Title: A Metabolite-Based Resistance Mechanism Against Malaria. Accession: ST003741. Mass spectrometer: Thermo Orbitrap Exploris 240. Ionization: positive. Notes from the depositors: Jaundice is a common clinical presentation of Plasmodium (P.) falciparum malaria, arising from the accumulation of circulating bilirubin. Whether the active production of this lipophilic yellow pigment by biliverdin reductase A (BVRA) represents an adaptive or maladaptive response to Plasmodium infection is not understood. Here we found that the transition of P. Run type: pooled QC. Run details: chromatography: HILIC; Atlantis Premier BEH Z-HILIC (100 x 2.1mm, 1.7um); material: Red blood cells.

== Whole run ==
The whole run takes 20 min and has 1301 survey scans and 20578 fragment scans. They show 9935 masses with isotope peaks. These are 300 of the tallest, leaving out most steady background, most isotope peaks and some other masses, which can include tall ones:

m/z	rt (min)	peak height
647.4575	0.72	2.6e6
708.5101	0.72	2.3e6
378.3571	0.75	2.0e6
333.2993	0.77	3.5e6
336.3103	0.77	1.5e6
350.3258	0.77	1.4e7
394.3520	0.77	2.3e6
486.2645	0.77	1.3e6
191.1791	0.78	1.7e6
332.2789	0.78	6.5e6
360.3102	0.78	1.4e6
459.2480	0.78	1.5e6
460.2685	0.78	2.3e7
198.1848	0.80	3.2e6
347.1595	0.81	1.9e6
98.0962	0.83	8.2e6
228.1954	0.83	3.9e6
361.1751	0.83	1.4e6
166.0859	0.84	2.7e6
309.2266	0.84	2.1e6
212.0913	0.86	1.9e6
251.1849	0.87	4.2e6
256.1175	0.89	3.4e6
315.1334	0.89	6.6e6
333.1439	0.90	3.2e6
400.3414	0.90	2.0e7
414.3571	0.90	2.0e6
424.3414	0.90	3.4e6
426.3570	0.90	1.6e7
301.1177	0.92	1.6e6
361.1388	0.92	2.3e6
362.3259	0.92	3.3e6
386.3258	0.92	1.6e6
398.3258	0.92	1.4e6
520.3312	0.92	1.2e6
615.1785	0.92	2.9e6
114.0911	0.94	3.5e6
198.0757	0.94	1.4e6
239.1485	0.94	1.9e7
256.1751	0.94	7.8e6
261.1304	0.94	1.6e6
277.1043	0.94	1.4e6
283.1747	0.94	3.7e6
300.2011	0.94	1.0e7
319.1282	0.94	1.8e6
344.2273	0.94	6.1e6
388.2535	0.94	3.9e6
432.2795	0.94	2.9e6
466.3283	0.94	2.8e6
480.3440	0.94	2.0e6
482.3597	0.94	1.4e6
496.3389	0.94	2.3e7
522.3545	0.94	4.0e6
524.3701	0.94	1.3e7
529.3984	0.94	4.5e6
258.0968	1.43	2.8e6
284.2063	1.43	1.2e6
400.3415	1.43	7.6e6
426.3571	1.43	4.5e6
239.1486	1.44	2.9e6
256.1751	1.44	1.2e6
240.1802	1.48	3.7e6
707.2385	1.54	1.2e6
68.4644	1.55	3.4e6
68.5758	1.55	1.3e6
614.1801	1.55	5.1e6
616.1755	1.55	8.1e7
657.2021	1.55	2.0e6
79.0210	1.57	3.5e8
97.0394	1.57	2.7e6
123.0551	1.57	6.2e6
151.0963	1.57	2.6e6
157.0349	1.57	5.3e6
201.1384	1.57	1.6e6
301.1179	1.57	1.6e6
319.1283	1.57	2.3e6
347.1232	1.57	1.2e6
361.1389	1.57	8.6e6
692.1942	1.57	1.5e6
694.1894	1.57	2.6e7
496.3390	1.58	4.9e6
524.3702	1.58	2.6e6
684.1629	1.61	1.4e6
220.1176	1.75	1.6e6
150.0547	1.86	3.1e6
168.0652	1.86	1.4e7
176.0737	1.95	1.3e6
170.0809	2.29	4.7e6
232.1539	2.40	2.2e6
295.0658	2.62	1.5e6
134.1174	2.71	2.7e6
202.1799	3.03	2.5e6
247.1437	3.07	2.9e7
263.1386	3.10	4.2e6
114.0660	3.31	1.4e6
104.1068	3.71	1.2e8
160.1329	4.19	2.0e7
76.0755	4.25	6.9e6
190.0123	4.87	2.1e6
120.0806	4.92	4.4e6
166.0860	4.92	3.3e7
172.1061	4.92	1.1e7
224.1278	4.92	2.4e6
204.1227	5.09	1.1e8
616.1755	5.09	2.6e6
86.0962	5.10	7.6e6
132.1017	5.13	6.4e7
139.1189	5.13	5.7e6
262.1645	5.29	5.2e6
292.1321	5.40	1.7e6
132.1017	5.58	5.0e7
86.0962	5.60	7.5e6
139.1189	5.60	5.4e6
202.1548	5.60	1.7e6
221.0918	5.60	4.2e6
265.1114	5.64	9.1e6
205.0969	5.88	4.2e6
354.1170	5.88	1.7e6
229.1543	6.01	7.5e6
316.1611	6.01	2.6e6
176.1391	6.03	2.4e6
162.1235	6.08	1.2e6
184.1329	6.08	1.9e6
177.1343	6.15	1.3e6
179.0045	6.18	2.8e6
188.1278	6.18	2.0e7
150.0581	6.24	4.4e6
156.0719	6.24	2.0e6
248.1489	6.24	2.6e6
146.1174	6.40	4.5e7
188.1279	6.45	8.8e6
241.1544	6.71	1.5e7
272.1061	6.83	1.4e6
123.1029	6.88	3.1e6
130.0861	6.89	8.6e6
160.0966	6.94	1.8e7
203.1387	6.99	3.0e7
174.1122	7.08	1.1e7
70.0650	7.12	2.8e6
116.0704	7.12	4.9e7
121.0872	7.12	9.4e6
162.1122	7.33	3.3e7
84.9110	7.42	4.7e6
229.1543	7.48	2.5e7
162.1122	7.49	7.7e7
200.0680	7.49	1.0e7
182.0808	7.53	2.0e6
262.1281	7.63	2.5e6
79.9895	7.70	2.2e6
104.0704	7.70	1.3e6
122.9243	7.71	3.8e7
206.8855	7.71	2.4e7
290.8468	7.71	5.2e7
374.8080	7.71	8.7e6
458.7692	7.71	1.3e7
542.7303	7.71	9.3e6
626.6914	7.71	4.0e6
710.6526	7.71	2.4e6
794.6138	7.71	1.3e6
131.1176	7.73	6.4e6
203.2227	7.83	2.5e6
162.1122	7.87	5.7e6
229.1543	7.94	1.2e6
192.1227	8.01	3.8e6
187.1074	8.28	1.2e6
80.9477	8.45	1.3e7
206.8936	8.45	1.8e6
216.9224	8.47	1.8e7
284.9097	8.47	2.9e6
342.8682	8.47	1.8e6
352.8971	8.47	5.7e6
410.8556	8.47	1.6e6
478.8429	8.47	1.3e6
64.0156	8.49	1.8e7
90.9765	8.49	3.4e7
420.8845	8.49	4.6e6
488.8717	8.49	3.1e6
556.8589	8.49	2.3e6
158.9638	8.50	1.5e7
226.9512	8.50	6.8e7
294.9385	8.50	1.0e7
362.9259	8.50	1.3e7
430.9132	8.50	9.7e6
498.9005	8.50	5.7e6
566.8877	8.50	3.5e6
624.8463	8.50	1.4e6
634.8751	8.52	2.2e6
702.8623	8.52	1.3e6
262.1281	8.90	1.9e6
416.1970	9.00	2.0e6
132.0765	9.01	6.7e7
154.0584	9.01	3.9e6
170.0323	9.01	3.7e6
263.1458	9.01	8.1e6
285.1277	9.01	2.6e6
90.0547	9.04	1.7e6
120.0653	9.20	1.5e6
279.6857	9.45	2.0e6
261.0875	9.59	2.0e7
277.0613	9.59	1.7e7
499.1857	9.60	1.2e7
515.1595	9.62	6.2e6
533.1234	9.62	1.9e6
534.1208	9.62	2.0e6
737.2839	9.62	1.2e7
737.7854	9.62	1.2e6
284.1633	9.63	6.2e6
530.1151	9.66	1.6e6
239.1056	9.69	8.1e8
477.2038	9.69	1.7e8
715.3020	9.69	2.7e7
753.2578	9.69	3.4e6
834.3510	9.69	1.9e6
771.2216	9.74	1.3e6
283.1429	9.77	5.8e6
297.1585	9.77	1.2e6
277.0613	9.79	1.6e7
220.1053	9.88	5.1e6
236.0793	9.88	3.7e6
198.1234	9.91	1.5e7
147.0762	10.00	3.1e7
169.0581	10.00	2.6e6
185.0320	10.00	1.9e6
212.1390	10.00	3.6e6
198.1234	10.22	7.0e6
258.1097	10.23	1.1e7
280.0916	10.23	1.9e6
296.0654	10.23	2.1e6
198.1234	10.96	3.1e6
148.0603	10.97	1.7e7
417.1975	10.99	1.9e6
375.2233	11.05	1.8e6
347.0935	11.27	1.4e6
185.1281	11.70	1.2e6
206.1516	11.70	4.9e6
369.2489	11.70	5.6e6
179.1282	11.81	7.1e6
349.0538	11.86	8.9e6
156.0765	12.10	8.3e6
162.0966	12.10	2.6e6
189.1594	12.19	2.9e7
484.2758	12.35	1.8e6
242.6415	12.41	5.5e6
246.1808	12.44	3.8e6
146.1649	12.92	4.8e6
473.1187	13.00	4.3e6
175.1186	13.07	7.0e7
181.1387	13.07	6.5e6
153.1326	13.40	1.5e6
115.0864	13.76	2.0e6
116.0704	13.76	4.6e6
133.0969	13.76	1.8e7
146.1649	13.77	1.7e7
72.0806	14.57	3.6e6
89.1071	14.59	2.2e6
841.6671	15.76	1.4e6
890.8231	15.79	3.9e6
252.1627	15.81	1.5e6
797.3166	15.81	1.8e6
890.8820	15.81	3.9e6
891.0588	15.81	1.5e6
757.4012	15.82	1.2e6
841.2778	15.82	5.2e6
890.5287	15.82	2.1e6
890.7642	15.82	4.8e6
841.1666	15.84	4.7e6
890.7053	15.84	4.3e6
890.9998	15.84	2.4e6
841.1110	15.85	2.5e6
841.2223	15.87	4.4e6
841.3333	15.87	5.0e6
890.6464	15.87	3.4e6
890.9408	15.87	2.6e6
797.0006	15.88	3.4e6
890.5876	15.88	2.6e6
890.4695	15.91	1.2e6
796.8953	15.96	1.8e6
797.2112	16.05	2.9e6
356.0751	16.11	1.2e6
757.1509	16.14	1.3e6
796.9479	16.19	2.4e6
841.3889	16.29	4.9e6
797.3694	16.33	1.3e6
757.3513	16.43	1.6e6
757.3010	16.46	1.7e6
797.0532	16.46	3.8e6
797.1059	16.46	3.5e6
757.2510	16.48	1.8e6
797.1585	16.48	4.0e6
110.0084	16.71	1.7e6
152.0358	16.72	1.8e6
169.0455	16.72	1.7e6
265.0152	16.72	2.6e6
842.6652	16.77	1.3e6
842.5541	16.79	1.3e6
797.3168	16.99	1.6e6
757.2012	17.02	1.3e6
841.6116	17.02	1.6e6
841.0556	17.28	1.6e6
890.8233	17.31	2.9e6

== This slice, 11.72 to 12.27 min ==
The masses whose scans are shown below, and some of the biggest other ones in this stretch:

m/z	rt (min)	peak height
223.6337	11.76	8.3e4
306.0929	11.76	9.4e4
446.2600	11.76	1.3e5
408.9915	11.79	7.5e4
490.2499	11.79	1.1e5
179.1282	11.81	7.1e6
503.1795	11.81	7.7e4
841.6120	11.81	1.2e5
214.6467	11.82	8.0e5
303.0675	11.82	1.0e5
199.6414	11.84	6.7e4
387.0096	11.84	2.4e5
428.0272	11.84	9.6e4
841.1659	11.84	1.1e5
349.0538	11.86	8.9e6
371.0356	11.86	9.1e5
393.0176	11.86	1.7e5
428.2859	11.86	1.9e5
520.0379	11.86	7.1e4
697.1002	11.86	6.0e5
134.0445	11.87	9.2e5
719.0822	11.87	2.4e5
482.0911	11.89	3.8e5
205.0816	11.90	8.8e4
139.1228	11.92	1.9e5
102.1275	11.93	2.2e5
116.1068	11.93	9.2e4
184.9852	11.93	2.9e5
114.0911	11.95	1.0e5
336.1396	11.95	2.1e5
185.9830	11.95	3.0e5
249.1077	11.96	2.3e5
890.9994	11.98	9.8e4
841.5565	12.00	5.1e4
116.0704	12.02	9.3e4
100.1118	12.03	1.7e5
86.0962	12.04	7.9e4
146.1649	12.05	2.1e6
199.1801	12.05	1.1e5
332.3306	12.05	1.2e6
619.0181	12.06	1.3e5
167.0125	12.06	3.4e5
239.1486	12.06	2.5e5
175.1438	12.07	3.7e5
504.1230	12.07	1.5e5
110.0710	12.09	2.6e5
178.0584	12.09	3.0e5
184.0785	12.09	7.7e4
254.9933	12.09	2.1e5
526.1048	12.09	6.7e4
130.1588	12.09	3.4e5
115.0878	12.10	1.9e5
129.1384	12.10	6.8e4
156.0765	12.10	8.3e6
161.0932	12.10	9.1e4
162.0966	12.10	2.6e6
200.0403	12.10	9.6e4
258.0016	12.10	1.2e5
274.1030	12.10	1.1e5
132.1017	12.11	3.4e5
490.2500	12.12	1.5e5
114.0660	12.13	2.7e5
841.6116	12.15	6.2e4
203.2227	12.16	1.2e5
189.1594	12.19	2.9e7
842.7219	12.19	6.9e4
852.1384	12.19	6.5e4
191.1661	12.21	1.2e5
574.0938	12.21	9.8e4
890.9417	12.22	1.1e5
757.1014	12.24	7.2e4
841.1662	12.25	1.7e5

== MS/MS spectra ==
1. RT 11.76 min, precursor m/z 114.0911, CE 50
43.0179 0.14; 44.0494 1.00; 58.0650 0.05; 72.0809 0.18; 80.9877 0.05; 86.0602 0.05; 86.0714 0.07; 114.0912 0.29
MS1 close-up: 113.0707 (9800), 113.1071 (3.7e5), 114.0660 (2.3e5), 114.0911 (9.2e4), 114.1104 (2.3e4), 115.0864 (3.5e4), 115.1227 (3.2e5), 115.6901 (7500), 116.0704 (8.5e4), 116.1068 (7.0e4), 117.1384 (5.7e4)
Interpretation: Ion formula C6H12NO+; adduct and structure open. Estimated probability 0.97.

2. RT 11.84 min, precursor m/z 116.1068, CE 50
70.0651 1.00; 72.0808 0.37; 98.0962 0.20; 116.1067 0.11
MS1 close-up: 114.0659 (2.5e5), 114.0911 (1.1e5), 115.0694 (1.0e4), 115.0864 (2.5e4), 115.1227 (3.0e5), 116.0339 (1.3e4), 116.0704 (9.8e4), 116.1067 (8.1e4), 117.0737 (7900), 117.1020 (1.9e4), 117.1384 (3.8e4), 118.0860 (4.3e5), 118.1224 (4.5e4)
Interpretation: Ion formula C6H14NO+; adduct and structure open. Estimated probability 1.00.

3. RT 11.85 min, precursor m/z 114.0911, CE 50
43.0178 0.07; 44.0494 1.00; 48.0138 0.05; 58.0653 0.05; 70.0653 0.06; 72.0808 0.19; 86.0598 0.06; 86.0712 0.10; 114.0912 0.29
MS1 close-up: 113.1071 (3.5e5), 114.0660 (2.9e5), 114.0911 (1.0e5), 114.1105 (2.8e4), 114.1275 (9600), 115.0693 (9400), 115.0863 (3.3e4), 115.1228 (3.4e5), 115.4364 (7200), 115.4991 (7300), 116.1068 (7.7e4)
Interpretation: Ion formula C6H12NO+; adduct and structure open. Estimated probability 0.97.

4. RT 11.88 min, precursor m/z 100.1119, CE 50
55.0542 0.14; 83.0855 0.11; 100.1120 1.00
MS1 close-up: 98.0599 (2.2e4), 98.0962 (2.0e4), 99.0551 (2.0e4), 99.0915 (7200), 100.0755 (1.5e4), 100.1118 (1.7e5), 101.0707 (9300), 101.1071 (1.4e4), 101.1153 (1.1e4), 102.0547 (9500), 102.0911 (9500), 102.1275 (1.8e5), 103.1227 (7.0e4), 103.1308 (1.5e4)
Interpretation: Ion formula C6H14N+; adduct and structure open. Estimated probability 1.00.

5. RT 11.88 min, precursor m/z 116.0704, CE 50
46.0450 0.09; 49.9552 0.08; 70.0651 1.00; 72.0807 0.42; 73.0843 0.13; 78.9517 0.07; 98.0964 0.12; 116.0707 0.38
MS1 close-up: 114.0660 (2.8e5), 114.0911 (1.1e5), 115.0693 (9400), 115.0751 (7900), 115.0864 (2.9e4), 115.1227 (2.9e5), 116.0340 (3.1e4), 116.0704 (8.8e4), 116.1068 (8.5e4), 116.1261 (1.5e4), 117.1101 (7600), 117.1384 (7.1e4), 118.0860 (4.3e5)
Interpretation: C5H9NO2, seen as [M+H]+; assigned to Proline, O=C(O)C1CCCN1. Estimated probability 0.93. Class: Carboxylic acids and derivatives.
Possible structures for C5H9NO2 [M+H]+ (probability): Proline, O=C(O)C1CCCN1 (0.93) | something else (0.07)

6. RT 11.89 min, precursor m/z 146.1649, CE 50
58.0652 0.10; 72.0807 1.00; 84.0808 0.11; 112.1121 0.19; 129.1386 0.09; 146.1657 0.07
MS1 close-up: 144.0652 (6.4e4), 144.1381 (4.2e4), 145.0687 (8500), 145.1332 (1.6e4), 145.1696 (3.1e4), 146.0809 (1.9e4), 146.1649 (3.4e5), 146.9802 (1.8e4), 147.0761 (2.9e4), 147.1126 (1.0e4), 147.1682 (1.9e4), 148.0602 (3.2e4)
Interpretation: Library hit: spermidine; C7H19N3; [M+H]+; NCCCCNCCCN. Class: Organic nitrogen compounds > Organonitrogen compounds.

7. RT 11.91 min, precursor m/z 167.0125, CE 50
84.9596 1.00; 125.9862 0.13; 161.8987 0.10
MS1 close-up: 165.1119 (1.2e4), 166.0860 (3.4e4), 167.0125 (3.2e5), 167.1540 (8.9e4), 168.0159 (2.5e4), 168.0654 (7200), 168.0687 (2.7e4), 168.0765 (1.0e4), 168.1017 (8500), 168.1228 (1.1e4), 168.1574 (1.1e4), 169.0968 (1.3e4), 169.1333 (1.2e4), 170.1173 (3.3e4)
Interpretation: Likely calcium adduct ion: CaC5H7N2O2+. A better scan would help confirm this. Estimated probability 0.87.

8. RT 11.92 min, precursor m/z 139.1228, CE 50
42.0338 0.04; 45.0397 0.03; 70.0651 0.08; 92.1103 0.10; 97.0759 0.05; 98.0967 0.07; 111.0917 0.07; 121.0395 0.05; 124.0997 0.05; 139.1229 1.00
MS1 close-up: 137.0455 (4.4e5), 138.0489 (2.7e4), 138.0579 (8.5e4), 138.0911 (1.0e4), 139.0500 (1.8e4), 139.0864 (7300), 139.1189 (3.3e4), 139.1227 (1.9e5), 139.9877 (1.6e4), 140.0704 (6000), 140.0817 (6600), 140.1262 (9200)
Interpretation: Ion formula C8H15N2+; adduct and structure open. Estimated probability 1.00.

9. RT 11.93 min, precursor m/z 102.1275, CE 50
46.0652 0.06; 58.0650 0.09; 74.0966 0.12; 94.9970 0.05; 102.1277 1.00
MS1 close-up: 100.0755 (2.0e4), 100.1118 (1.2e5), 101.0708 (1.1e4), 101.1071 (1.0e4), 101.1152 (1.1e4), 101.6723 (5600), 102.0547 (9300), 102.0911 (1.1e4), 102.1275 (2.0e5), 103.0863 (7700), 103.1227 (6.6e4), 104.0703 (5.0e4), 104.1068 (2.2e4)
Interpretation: Likely Triethylamine, CCN(CC)CC (C6H15N, [M+H]+). Estimated probability 0.71. Class: Organonitrogen compounds.
Possible structures for C6H15N [M+H]+ (probability): Triethylamine, CCN(CC)CC (0.71) | something else (0.29)

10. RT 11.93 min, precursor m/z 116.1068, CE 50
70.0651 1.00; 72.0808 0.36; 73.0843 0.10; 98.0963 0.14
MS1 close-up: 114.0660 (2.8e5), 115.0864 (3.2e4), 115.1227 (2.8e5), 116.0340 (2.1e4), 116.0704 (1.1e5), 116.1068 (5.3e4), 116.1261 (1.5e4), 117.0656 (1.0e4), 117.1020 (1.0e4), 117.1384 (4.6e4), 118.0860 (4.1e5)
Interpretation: Ion formula C6H14NO+; adduct and structure open. Estimated probability 1.00.

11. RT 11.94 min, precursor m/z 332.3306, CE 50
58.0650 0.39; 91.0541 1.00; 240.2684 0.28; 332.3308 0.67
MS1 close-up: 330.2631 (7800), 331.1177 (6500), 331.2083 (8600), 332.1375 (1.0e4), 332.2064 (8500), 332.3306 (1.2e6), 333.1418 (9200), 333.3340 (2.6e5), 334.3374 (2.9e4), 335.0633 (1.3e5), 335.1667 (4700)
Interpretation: Benzyl-dimethyl-tetradecylammonium, CCCCCCCCCCCCCC[N+](C)(C)Cc1ccccc1 or a close isomer (C23H42N, [M]+). Estimated probability 0.97. Class: Benzene and substituted derivatives.

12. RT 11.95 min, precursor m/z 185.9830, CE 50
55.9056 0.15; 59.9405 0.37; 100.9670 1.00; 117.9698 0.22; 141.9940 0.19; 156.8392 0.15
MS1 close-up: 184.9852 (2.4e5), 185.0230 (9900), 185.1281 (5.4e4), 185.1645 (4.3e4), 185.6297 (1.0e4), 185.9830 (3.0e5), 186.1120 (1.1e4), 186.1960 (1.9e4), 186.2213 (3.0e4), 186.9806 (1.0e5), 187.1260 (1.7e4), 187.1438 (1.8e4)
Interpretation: Likely inorganic or metal-containing ion. Estimated probability 0.80.

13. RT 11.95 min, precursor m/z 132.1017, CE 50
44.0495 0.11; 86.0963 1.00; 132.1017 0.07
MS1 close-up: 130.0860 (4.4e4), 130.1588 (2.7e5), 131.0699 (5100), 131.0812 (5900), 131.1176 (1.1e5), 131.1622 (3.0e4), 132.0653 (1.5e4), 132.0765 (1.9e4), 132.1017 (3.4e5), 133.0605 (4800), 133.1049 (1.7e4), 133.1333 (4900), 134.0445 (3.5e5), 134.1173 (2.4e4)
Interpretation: C6H14NO2+; most likely C6H13NO2 as [M+H]+. No structure assigned. Estimated probability 0.85. Class: Carboxylic acids and derivatives.
Possible structures for C6H13NO2 [M+H]+ (probability): Isoleucine, CCC(C)C(N)C(=O)O (0.28) | Leucine, CC(C)CC(N)C(=O)O (0.04) | something else (0.68)

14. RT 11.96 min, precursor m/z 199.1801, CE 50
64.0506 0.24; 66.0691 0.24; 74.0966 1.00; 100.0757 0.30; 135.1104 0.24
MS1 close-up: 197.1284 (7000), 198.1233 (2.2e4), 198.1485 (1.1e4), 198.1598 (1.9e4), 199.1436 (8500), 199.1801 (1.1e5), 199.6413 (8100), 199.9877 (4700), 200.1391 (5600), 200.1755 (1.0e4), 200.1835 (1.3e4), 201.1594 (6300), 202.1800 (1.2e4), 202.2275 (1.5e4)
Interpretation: C11H23N2O+; most likely C11H22N2O as [M+H]+. No structure assigned. Estimated probability 0.76. Class: Organic carbonic acids and derivatives.
Possible structures for C11H22N2O [M+H]+ (probability): 3-cyclohexyl-1,1-diethylurea, CCN(CC)C(=O)NC1CCCCC1 (0.37) | something else (0.63)

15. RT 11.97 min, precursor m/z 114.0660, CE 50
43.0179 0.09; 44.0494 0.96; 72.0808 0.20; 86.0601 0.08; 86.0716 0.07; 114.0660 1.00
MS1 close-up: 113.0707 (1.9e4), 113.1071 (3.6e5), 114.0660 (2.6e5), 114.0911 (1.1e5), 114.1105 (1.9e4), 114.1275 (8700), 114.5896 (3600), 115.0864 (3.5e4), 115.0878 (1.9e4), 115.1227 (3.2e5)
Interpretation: Likely Creatinine, CN1CC(=O)NC1=N (C4H7N3O, [M+H]+). Estimated probability 0.87. Class: Carboxylic acids and derivatives.
Possible structures for C4H7N3O [M+H]+ (probability): Creatinine, CN1CC(=O)NC1=N (0.87) | something else (0.13)

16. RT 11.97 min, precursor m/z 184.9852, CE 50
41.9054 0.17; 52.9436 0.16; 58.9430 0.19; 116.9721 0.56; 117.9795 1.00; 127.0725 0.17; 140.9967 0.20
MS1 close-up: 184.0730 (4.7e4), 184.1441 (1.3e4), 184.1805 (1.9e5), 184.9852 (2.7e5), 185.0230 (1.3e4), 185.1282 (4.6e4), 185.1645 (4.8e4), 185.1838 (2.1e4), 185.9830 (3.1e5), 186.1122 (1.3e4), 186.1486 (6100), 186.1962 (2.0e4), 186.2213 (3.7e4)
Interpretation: Likely inorganic or metal-containing ion. Estimated probability 0.80.

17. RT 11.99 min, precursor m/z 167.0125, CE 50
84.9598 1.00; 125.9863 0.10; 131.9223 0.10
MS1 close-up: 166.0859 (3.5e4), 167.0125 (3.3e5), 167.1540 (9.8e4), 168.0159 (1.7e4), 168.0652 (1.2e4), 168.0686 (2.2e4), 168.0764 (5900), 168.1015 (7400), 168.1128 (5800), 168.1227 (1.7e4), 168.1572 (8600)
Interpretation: Likely inorganic or metal-containing ion. A better scan would help confirm this. Estimated probability 0.78.

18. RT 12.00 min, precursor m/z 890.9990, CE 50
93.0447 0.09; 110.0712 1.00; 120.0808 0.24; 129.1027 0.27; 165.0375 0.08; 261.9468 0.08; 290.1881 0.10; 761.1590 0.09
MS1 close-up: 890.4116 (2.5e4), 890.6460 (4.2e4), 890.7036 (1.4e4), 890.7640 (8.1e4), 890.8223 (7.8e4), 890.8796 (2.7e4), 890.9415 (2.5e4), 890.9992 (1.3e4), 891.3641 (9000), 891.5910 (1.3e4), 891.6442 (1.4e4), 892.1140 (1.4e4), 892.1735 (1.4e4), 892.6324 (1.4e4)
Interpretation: By mass alone: 120.0808 C8H10N+, 110.0712 C5H8N3+, 93.0447 C5H5N2+. Possible markers: 120.0808 (phenylalanine immonium), 110.0712 (histidine immonium). The spectrum may be mixed.

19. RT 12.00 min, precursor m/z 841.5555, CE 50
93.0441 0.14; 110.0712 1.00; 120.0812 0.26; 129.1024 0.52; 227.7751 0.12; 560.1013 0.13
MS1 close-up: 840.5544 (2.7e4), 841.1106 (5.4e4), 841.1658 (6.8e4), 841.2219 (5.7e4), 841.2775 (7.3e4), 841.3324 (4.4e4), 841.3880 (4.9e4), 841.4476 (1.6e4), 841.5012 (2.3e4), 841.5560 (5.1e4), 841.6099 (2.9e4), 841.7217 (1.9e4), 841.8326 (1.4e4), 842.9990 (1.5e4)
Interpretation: By mass alone: 129.1024 C6H13N2O+, 120.0812 C8H10N+, 110.0712 C5H8N3+. Possible markers: 120.0812 (phenylalanine immonium), 110.0712 (histidine immonium). The spectrum may be mixed.

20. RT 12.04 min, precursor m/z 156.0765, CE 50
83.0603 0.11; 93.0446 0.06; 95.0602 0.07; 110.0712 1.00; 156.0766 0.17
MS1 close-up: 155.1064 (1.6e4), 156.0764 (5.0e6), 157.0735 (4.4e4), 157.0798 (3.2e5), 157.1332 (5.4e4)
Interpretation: Level 2: histidine | C6H9N3O2 | [M+H]+ | NC(Cc1cnc[nH]1)C(=O)O. (Organic acids and derivatives / Carboxylic acids and derivatives)

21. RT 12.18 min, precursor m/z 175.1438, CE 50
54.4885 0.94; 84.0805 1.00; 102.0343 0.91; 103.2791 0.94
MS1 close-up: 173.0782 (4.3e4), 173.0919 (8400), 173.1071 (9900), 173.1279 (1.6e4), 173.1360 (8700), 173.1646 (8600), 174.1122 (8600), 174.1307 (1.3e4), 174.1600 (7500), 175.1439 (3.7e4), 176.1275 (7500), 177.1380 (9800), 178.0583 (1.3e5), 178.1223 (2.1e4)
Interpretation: Ion formula C8H19N2O2+; adduct and structure open. A better scan would help confirm this. Much of the strong signal is not assigned to this ion.

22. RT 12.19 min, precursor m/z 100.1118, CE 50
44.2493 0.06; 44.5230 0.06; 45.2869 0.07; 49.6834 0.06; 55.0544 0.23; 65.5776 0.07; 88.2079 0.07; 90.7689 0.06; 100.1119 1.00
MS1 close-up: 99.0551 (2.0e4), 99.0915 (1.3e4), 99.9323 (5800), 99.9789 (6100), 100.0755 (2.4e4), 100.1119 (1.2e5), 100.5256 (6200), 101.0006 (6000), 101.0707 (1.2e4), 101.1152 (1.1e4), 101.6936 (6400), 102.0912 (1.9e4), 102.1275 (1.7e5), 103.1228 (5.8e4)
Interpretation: Ion formula C6H14N+; adduct and structure open. A better scan would help confirm this.

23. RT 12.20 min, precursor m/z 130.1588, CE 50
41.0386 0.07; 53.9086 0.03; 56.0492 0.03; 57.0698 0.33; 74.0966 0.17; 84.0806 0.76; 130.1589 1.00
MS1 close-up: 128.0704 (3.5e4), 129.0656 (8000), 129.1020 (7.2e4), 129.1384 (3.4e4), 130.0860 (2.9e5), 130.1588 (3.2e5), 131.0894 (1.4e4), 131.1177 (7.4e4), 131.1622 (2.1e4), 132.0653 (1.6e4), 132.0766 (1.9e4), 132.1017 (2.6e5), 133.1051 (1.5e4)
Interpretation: Ion formula probably C8H20N+.

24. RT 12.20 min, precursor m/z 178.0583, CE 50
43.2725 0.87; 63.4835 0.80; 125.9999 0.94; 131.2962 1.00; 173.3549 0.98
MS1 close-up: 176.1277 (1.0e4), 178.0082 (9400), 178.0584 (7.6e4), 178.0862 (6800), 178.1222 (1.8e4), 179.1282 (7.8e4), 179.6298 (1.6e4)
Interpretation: Elutes with scan 20, and the two masses fit one molecule, C6H9N3O2, as [M+H]+ there and [M+Na]+ here. So this ion is probably C6H9N3NaO2+.

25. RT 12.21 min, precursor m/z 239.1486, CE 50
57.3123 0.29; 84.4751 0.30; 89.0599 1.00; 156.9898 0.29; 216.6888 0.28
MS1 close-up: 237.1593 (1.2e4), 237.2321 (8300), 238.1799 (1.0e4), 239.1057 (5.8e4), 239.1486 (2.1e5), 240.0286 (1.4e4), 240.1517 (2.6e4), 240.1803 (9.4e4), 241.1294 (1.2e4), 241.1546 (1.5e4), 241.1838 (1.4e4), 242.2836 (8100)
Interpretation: Ion formula C10H23O6+; adduct and structure open. A better scan would help confirm this.

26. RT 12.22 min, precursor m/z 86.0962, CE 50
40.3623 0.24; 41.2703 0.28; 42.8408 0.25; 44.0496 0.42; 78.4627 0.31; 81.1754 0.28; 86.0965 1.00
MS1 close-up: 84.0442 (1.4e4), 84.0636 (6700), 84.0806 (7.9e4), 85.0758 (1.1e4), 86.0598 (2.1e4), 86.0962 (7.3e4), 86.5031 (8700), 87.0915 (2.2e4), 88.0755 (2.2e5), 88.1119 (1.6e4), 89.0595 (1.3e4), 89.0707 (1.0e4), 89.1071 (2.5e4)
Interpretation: Ion formula C5H12N+; adduct and structure open. A better scan would help confirm this.

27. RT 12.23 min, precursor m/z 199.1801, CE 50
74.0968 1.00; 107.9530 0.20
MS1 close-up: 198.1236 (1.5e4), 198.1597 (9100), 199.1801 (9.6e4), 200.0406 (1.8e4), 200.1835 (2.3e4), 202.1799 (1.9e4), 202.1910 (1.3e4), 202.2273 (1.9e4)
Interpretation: C11H23N2O+; most likely C11H22N2O as [M+H]+. No structure assigned. A better scan would help confirm this. Estimated probability 0.78.

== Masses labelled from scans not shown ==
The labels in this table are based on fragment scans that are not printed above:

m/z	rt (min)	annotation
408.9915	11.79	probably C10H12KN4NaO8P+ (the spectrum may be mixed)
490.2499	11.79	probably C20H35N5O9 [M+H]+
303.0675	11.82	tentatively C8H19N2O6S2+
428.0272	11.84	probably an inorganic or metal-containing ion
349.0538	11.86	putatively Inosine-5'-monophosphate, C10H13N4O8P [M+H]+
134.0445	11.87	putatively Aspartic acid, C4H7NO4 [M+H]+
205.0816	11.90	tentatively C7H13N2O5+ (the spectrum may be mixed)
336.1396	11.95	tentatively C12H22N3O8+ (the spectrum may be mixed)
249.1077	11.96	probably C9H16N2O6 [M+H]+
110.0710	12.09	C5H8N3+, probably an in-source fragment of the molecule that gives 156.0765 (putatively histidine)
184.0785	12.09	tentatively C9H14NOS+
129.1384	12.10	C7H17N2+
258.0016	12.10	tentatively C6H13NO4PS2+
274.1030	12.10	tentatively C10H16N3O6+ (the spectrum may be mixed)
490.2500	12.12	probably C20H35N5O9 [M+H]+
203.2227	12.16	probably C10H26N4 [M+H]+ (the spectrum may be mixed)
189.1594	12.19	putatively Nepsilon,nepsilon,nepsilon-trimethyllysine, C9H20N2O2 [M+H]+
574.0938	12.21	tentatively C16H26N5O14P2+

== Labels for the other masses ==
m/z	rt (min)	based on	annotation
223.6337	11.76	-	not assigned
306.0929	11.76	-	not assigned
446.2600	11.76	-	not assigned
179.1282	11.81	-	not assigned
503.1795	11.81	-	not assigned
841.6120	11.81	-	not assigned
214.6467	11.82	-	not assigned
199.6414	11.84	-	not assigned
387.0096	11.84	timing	probably [M+K]+ of the molecule that gives 349.0538 (putatively Inosine-5'-monophosphate)
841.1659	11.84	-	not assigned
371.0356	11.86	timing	probably [M+Na]+ of the molecule that gives 349.0538 (putatively Inosine-5'-monophosphate)
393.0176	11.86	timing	probably [M+2Na-H]+ of the molecule that gives 349.0538 (putatively Inosine-5'-monophosphate)
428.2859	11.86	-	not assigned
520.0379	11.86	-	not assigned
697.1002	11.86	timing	probably [2M+H]+ of the molecule that gives 349.0538 (putatively Inosine-5'-monophosphate)
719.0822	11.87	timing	probably [2M+Na]+ of the molecule that gives 349.0538 (putatively Inosine-5'-monophosphate)
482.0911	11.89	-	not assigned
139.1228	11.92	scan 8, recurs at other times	C8H15N2+ (perhaps background, or a peak's tail)
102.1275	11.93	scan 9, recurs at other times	likely Triethylamine, C6H15N [M+H]+, usually a lab contaminant (perhaps background, or a peak's tail)
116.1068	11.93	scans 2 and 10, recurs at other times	C6H14NO+ (perhaps background, or a peak's tail)
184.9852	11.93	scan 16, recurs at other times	probably an inorganic or metal-containing ion (perhaps background, or a peak's tail)
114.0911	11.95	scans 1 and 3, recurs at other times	C6H12NO+ (perhaps background, or a peak's tail)
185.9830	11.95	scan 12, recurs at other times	probably an inorganic or metal-containing ion (perhaps background, or a peak's tail)
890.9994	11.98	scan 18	not assigned
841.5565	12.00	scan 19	not assigned
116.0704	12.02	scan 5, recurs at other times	Proline, C5H9NO2 [M+H]+ (perhaps background, or a peak's tail)
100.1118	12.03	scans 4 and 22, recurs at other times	C6H14N+ (perhaps background, or a peak's tail)
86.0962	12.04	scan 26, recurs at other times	probably C5H12N+ (perhaps background, or a peak's tail)
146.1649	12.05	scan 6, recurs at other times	putatively spermidine, C7H19N3 [M+H]+ (perhaps background, or a peak's tail)
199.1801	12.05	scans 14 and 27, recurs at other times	probably C11H22N2O [M+H]+ (perhaps background, or a peak's tail)
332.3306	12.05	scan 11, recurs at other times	Benzyl-dimethyl-tetradecylammonium or an isomer, C23H42N [M]+, usually a lab contaminant (perhaps background, or a peak's tail)
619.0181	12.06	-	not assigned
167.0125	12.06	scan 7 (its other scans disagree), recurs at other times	probably a calcium adduct ion (perhaps background, or a peak's tail)
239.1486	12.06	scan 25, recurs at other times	probably C10H23O6+ (perhaps background, or a peak's tail)
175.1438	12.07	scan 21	probably C8H19N2O2+ (the spectrum may be mixed)
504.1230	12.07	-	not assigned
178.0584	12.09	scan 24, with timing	probably [M+Na]+ of the molecule that gives 156.0765 (putatively histidine)
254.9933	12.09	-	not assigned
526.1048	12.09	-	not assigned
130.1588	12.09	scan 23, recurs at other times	tentatively C8H20N+ (perhaps background, or a peak's tail)
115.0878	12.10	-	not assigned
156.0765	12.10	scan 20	putatively histidine, C6H9N3O2 [M+H]+
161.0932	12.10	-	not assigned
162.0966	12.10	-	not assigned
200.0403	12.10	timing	probably [M+2Na-H]+ of the molecule that gives 156.0765 (putatively histidine)
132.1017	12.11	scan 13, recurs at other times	probably C6H13NO2 [M+H]+ (perhaps background, or a peak's tail)
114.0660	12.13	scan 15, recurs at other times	likely Creatinine, C4H7N3O [M+H]+ (perhaps background, or a peak's tail)
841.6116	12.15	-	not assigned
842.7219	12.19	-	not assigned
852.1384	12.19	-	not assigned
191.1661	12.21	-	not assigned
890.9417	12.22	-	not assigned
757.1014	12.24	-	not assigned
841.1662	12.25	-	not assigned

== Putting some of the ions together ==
- At 11.86 min, 6 masses probably come from one molecule, putatively Inosine-5'-monophosphate (C10H13N4O8P): 349.0538 [M+H]+, 371.0356 [M+Na]+, 387.0096 [M+K]+, 393.0176 [M+2Na-H]+, 697.1002 [2M+H]+ and 719.0822 [2M+Na]+.
- At 12.10 min, 4 masses probably come from one molecule, putatively histidine (C6H9N3O2): 156.0765 [M+H]+, 178.0584 [M+Na]+, 200.0403 [M+2Na-H]+ and 110.0710 fragment.